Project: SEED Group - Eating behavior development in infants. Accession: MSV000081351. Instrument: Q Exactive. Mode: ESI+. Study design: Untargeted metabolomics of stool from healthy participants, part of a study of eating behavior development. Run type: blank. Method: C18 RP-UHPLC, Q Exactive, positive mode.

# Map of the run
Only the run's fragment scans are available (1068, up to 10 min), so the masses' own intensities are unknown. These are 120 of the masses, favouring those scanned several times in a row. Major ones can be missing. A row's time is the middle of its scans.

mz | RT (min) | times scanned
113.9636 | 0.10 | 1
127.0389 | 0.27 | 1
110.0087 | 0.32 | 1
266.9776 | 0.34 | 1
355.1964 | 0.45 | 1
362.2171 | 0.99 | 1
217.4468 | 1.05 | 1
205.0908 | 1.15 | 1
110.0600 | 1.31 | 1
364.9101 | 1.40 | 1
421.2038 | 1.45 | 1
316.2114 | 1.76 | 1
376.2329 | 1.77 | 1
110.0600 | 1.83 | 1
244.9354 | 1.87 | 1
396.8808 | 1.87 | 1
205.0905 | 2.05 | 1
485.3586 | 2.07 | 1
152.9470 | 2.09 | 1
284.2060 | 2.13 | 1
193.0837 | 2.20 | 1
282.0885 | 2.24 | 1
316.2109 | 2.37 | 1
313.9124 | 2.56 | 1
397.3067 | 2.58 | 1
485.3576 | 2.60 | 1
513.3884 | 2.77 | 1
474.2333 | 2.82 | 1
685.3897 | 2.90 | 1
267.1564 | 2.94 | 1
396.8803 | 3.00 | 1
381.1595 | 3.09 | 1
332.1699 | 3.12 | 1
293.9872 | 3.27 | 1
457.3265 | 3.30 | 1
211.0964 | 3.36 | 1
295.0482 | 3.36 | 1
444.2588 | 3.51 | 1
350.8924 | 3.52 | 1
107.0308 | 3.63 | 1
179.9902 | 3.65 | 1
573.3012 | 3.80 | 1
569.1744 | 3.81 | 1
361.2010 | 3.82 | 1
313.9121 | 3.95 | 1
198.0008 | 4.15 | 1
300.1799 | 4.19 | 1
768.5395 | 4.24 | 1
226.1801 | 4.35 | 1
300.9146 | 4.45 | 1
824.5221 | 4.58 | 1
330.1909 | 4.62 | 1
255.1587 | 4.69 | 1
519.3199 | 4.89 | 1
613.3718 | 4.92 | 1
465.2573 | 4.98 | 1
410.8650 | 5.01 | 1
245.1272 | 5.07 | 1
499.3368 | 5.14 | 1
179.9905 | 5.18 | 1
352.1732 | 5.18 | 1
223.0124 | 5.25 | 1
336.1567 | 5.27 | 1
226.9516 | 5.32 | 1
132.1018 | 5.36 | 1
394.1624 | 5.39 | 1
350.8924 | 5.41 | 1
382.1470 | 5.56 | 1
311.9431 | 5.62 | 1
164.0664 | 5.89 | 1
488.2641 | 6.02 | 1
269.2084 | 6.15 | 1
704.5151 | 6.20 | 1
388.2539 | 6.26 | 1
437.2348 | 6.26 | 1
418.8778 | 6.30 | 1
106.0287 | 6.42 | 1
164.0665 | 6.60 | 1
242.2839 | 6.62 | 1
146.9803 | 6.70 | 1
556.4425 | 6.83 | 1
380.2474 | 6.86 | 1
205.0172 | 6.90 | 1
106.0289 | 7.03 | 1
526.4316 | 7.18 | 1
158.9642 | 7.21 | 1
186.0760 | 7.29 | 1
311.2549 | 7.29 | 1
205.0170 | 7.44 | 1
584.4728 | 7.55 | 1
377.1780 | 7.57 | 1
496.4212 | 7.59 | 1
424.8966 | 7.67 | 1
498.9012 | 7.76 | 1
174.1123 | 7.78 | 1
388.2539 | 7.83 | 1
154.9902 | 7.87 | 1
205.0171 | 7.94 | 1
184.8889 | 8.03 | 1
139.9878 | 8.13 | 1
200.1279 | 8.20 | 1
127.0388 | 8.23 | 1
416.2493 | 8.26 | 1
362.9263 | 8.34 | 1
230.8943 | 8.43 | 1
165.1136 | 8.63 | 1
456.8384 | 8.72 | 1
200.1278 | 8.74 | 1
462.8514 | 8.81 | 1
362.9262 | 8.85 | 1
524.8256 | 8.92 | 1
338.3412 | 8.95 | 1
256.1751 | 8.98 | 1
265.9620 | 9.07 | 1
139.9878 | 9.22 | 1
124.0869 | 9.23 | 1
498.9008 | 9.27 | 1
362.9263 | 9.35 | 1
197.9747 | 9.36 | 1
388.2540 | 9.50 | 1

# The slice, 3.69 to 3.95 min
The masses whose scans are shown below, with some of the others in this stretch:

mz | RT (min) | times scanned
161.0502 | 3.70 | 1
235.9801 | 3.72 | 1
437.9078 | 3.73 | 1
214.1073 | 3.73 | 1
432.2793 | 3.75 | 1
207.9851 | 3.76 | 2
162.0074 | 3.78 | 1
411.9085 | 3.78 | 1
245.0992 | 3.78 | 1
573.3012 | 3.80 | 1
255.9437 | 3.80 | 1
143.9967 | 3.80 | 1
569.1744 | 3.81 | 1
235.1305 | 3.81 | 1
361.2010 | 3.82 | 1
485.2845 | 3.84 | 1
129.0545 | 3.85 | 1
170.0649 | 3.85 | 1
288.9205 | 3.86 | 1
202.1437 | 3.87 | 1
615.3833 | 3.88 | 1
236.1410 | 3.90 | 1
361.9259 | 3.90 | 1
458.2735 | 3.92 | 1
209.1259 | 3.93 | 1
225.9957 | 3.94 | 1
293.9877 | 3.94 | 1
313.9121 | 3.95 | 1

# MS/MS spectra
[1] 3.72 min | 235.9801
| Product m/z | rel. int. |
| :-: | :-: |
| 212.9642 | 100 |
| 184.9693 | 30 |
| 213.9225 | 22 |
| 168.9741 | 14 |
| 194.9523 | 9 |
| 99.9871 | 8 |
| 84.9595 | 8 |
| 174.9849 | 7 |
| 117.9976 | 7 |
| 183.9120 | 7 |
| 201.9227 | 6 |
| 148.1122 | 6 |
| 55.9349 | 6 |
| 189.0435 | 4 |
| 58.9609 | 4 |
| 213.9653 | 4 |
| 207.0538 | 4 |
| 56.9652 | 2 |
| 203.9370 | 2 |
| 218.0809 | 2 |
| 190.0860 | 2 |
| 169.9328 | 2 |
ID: Reads as inorganic or metal-containing ion.

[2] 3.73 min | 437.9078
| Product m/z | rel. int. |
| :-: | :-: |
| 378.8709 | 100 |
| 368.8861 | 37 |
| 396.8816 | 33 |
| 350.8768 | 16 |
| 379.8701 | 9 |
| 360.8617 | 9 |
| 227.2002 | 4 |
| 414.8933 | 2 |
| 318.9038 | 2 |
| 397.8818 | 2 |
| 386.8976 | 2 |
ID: Reads as inorganic or metal-containing ion.

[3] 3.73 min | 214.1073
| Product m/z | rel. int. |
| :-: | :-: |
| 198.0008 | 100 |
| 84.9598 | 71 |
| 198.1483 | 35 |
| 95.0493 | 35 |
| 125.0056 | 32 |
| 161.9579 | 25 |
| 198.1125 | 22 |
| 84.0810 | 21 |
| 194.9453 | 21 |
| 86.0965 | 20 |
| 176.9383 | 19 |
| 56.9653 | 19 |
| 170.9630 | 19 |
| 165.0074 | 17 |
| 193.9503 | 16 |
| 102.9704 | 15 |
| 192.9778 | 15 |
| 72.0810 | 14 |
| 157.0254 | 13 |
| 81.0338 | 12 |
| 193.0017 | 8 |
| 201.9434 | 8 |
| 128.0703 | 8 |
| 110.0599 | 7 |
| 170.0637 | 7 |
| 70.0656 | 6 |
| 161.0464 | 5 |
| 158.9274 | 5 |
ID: Best ion formula, uncertain: C10H16NO4+. Some main peaks are unassigned, so the spectrum may be mixed.

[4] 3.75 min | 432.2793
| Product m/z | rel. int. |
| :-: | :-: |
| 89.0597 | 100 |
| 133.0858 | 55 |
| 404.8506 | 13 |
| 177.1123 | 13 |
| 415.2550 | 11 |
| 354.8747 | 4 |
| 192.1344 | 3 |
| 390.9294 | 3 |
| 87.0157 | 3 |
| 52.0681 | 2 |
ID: Likely Nonaethylene glycol, OCCOCCOCCOCCOCCOCCOCCOCCOCCO (C18H38O10, [M+NH4]+). Class: Organooxygen compounds.
Ranked candidates for C18H38O10 [M+NH4]+: Nonaethylene glycol, OCCOCCOCCOCCOCCOCCOCCOCCOCCO: 86% | not listed: 14%
Fragment ions: 415.2550 C18H39O10+ | 177.1123 C8H17O4+ (piece *CCOCCOCCOCCO) | 133.0858 C6H13O3+ (piece *CCOCCOCCO) | 89.0597 C4H9O2+ (piece *CCOCCO)

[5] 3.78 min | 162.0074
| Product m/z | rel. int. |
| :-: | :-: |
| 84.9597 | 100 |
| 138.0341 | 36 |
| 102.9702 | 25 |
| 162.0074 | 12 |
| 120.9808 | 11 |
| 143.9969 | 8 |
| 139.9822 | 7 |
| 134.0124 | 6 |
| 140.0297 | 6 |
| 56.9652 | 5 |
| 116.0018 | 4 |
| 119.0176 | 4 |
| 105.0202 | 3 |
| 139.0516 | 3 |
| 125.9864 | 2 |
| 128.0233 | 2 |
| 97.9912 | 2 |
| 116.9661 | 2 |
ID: Reads as metal adduct ion.

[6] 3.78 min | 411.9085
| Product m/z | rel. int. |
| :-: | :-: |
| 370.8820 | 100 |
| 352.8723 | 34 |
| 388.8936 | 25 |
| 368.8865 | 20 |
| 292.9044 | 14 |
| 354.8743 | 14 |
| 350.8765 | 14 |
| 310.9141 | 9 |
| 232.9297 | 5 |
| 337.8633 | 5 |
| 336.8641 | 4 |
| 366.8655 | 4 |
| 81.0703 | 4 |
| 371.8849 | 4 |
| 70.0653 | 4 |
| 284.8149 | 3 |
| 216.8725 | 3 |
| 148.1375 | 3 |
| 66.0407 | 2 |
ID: Reads as inorganic or metal-containing ion.

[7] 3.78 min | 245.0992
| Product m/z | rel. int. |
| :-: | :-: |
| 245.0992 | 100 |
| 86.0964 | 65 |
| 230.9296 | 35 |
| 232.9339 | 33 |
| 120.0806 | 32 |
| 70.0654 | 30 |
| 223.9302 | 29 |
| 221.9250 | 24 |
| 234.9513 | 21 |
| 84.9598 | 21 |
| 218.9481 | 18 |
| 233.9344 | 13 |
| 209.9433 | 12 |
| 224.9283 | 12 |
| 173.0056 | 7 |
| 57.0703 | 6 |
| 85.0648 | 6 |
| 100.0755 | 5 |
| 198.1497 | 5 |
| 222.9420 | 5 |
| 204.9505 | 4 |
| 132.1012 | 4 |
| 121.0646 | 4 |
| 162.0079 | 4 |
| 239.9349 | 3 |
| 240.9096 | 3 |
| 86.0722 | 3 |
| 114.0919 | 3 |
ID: Small ions: 120.0806 C8H10N+, 86.0964 C5H12N+, 85.0648 C5H9O+, 57.0703 C4H9+. Often a marker: 120.0806 (phenylalanine immonium), 86.0964 (leucine or isoleucine immonium); isomers are possible.

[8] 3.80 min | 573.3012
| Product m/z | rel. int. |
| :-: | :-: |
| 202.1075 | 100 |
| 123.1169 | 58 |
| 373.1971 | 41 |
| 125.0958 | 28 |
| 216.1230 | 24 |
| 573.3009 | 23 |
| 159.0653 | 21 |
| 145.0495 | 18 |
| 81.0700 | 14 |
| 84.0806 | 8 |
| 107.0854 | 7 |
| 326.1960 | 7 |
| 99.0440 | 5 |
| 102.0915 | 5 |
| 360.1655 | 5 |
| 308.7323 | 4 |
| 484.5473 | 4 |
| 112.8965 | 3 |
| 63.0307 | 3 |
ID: Small ions: 123.1169 C9H15+, 107.0854 C8H11+, 99.0440 C5H7O2+, 84.0806 C5H10N+, 81.0700 C6H9+. Tentative formulas, best first: C27H45N2O11+ 0.35.

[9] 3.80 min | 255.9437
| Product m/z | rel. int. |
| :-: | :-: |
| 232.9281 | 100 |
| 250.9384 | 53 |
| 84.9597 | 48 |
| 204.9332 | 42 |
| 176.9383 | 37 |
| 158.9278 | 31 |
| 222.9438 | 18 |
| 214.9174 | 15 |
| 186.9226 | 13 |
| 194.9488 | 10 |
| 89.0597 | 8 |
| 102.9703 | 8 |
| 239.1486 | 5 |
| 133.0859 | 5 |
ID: Reads as inorganic or metal-containing ion.

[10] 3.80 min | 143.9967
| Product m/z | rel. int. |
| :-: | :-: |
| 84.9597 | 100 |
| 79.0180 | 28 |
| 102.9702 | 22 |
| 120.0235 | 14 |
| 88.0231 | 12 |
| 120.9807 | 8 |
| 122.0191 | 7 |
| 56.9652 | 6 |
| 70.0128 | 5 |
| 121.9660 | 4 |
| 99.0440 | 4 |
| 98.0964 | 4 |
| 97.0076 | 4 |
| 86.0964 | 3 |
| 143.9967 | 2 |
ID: Reads as inorganic or metal-containing ion. This scan alone may not settle the call.

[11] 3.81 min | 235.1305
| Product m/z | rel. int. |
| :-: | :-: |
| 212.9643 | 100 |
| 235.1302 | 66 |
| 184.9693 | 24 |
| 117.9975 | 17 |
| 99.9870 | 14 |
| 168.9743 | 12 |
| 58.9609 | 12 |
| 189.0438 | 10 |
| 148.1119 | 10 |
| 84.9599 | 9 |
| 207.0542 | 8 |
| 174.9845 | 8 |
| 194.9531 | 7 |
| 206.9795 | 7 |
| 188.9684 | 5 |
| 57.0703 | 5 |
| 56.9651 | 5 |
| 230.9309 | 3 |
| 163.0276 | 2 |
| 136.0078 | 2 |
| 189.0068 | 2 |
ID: Best ion formula, uncertain: C12H20NaO3+. This scan alone may not settle the call. Some main peaks are unassigned, so the spectrum may be mixed.

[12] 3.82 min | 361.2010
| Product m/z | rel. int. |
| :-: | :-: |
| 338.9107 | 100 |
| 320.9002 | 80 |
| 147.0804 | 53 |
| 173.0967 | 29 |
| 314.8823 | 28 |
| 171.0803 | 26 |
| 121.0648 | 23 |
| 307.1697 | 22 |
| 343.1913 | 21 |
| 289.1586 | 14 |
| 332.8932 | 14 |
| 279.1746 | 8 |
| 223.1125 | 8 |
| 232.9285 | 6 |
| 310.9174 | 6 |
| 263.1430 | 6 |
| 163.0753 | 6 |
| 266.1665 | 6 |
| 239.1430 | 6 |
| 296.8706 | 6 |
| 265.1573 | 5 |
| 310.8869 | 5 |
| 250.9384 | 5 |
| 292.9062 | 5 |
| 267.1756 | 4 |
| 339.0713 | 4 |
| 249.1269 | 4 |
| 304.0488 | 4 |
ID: Ion C21H29O5+, likely [M+H]+ of C21H28O5; structure open. Some main peaks are unassigned, so the spectrum may be mixed.

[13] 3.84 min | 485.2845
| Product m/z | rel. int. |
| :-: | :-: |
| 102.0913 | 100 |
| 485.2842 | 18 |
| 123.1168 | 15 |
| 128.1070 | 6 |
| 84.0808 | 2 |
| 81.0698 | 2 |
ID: Small ions: 128.1070 C7H14NO+, 123.1168 C9H15+, 102.0913 C5H12NO+. Tentative formulas, best first: C24H41N2O8+ 0.31.

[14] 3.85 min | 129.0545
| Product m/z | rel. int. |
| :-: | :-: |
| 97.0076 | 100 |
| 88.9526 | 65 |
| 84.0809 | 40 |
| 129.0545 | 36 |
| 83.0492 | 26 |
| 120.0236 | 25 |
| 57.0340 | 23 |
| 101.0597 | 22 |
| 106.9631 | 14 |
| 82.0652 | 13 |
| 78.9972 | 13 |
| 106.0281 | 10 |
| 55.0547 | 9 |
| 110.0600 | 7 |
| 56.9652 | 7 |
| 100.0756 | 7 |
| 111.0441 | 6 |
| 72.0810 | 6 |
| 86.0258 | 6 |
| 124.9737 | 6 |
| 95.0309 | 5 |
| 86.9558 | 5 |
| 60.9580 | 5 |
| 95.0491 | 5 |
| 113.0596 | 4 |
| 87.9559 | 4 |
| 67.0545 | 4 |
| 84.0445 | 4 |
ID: Precursor loses CO to 101.0597, CH2O2 to 83.0492. Small ions: 111.0441 C6H7O2+, 101.0597 C5H9O2+, 83.0492 C5H7O+, 57.0340 C3H5O+, 55.0547 C4H7+.

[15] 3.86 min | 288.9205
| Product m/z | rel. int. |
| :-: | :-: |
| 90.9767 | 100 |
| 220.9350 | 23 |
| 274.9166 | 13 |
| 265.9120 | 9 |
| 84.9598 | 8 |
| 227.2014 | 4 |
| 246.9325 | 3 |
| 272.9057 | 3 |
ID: Reads as inorganic or metal-containing ion.

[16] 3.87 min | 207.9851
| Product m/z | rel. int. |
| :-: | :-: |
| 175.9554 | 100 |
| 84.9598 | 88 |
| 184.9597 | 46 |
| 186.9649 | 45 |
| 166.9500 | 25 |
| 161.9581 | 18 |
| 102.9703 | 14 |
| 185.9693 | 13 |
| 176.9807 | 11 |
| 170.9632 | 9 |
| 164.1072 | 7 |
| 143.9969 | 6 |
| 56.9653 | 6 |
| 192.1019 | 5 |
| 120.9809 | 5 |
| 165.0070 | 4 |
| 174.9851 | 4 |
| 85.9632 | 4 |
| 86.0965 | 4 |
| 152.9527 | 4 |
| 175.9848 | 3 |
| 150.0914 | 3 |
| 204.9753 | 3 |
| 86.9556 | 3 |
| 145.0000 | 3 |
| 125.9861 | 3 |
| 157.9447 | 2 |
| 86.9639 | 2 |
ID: Reads as inorganic or metal-containing ion.

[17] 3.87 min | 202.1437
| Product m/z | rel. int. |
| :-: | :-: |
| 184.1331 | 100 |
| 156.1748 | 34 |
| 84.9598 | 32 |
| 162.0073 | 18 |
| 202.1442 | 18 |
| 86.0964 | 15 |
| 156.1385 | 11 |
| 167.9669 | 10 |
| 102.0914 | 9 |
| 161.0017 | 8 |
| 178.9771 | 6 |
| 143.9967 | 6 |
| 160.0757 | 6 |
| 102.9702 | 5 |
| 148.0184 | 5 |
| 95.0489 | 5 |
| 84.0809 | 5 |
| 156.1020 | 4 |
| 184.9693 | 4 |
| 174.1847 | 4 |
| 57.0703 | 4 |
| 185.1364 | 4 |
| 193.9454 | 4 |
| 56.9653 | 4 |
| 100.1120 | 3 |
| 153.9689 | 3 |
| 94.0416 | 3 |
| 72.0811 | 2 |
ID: Best ion formula, uncertain: C10H20NO3+.
Fragment ions: 202.1442 C10H20NO3+ precursor | 184.1331 C10H18NO2+ | 156.1385 C9H18NO+ | 156.1020 C8H14NO2+ | 102.0914 C5H12NO+ | 95.0489 C6H7O+ | 86.0964 C5H12N+ | 84.0809 C5H10N+ | 57.0703 C4H9+

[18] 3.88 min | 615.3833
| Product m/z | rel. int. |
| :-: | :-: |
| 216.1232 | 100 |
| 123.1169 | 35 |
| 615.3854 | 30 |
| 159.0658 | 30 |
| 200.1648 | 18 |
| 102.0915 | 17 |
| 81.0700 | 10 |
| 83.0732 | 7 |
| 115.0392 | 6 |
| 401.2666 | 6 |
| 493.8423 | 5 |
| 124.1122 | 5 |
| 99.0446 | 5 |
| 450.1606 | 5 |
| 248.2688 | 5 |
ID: Small ions: 123.1169 C9H15+, 115.0392 C5H7O3+, 102.0915 C5H12NO+, 81.0700 C6H9+. Tentative formulas, best first: C31H55N2O10+ 0.11.

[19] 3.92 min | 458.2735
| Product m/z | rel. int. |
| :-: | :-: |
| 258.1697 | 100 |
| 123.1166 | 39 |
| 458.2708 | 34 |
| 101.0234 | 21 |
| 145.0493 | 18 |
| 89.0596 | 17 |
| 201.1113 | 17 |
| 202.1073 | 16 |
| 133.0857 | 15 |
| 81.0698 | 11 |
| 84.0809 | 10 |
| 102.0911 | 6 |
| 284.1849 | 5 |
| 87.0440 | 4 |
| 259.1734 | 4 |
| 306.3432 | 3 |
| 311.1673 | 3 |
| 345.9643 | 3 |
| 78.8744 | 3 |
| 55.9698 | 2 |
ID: Best ion formula, uncertain: C23H40NO8+. Another ion of the same compound would help confirm this.
Fragment ions: 458.2708 C23H40NO8+ precursor | 284.1849 C15H26NO4+ | 258.1697 C13H24NO4+ | 202.1073 C9H16NO4+ | 201.1113 C10H17O4+ | 145.0493 C6H9O4+ | 133.0857 C6H13O3+ | 123.1166 C9H15+ | 102.0911 C5H12NO+ | 101.0234 C4H5O3+ | 89.0596 C4H9O2+ | 84.0809 C5H10N+ | 81.0698 C6H9+

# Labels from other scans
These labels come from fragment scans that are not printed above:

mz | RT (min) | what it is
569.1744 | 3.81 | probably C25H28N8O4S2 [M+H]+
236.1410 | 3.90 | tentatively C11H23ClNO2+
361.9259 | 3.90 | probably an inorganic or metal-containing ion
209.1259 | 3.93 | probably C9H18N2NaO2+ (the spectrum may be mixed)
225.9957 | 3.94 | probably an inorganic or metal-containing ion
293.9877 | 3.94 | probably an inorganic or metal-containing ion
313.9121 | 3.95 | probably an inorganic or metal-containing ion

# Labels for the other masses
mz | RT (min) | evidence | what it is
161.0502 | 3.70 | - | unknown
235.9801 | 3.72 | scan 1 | probably an inorganic or metal-containing ion
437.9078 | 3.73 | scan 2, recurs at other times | probably an inorganic or metal-containing ion (perhaps background, or a peak's tail)
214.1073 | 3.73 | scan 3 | tentatively C10H16NO4+ (the spectrum may be mixed)
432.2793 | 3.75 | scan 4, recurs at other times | likely Nonaethylene glycol, C18H38O10 [M+NH4]+, usually a lab contaminant (perhaps background, or a peak's tail)
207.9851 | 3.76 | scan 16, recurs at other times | probably an inorganic or metal-containing ion (perhaps background, or a peak's tail)
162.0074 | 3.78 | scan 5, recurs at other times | probably a metal adduct ion (perhaps background, or a peak's tail)
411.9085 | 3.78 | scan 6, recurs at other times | probably an inorganic or metal-containing ion (perhaps background, or a peak's tail)
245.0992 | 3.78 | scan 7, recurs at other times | unknown (perhaps background, or a peak's tail)
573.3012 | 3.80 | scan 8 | unknown
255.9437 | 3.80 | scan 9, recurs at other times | probably an inorganic or metal-containing ion (perhaps background, or a peak's tail)
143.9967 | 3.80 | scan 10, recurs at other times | probably an inorganic or metal-containing ion (perhaps background, or a peak's tail)
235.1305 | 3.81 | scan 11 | tentatively C12H20NaO3+ (the spectrum may be mixed)
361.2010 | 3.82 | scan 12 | probably C21H28O5 [M+H]+ (the spectrum may be mixed)
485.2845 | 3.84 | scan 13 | unknown
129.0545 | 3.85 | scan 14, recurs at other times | unknown (perhaps background, or a peak's tail)
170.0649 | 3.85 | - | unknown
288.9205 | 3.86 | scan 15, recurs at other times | probably an inorganic or metal-containing ion (perhaps background, or a peak's tail)
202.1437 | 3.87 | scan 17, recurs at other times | tentatively C10H20NO3+ (perhaps background, or a peak's tail)
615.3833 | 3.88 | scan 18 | unknown
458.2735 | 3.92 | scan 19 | tentatively C23H40NO8+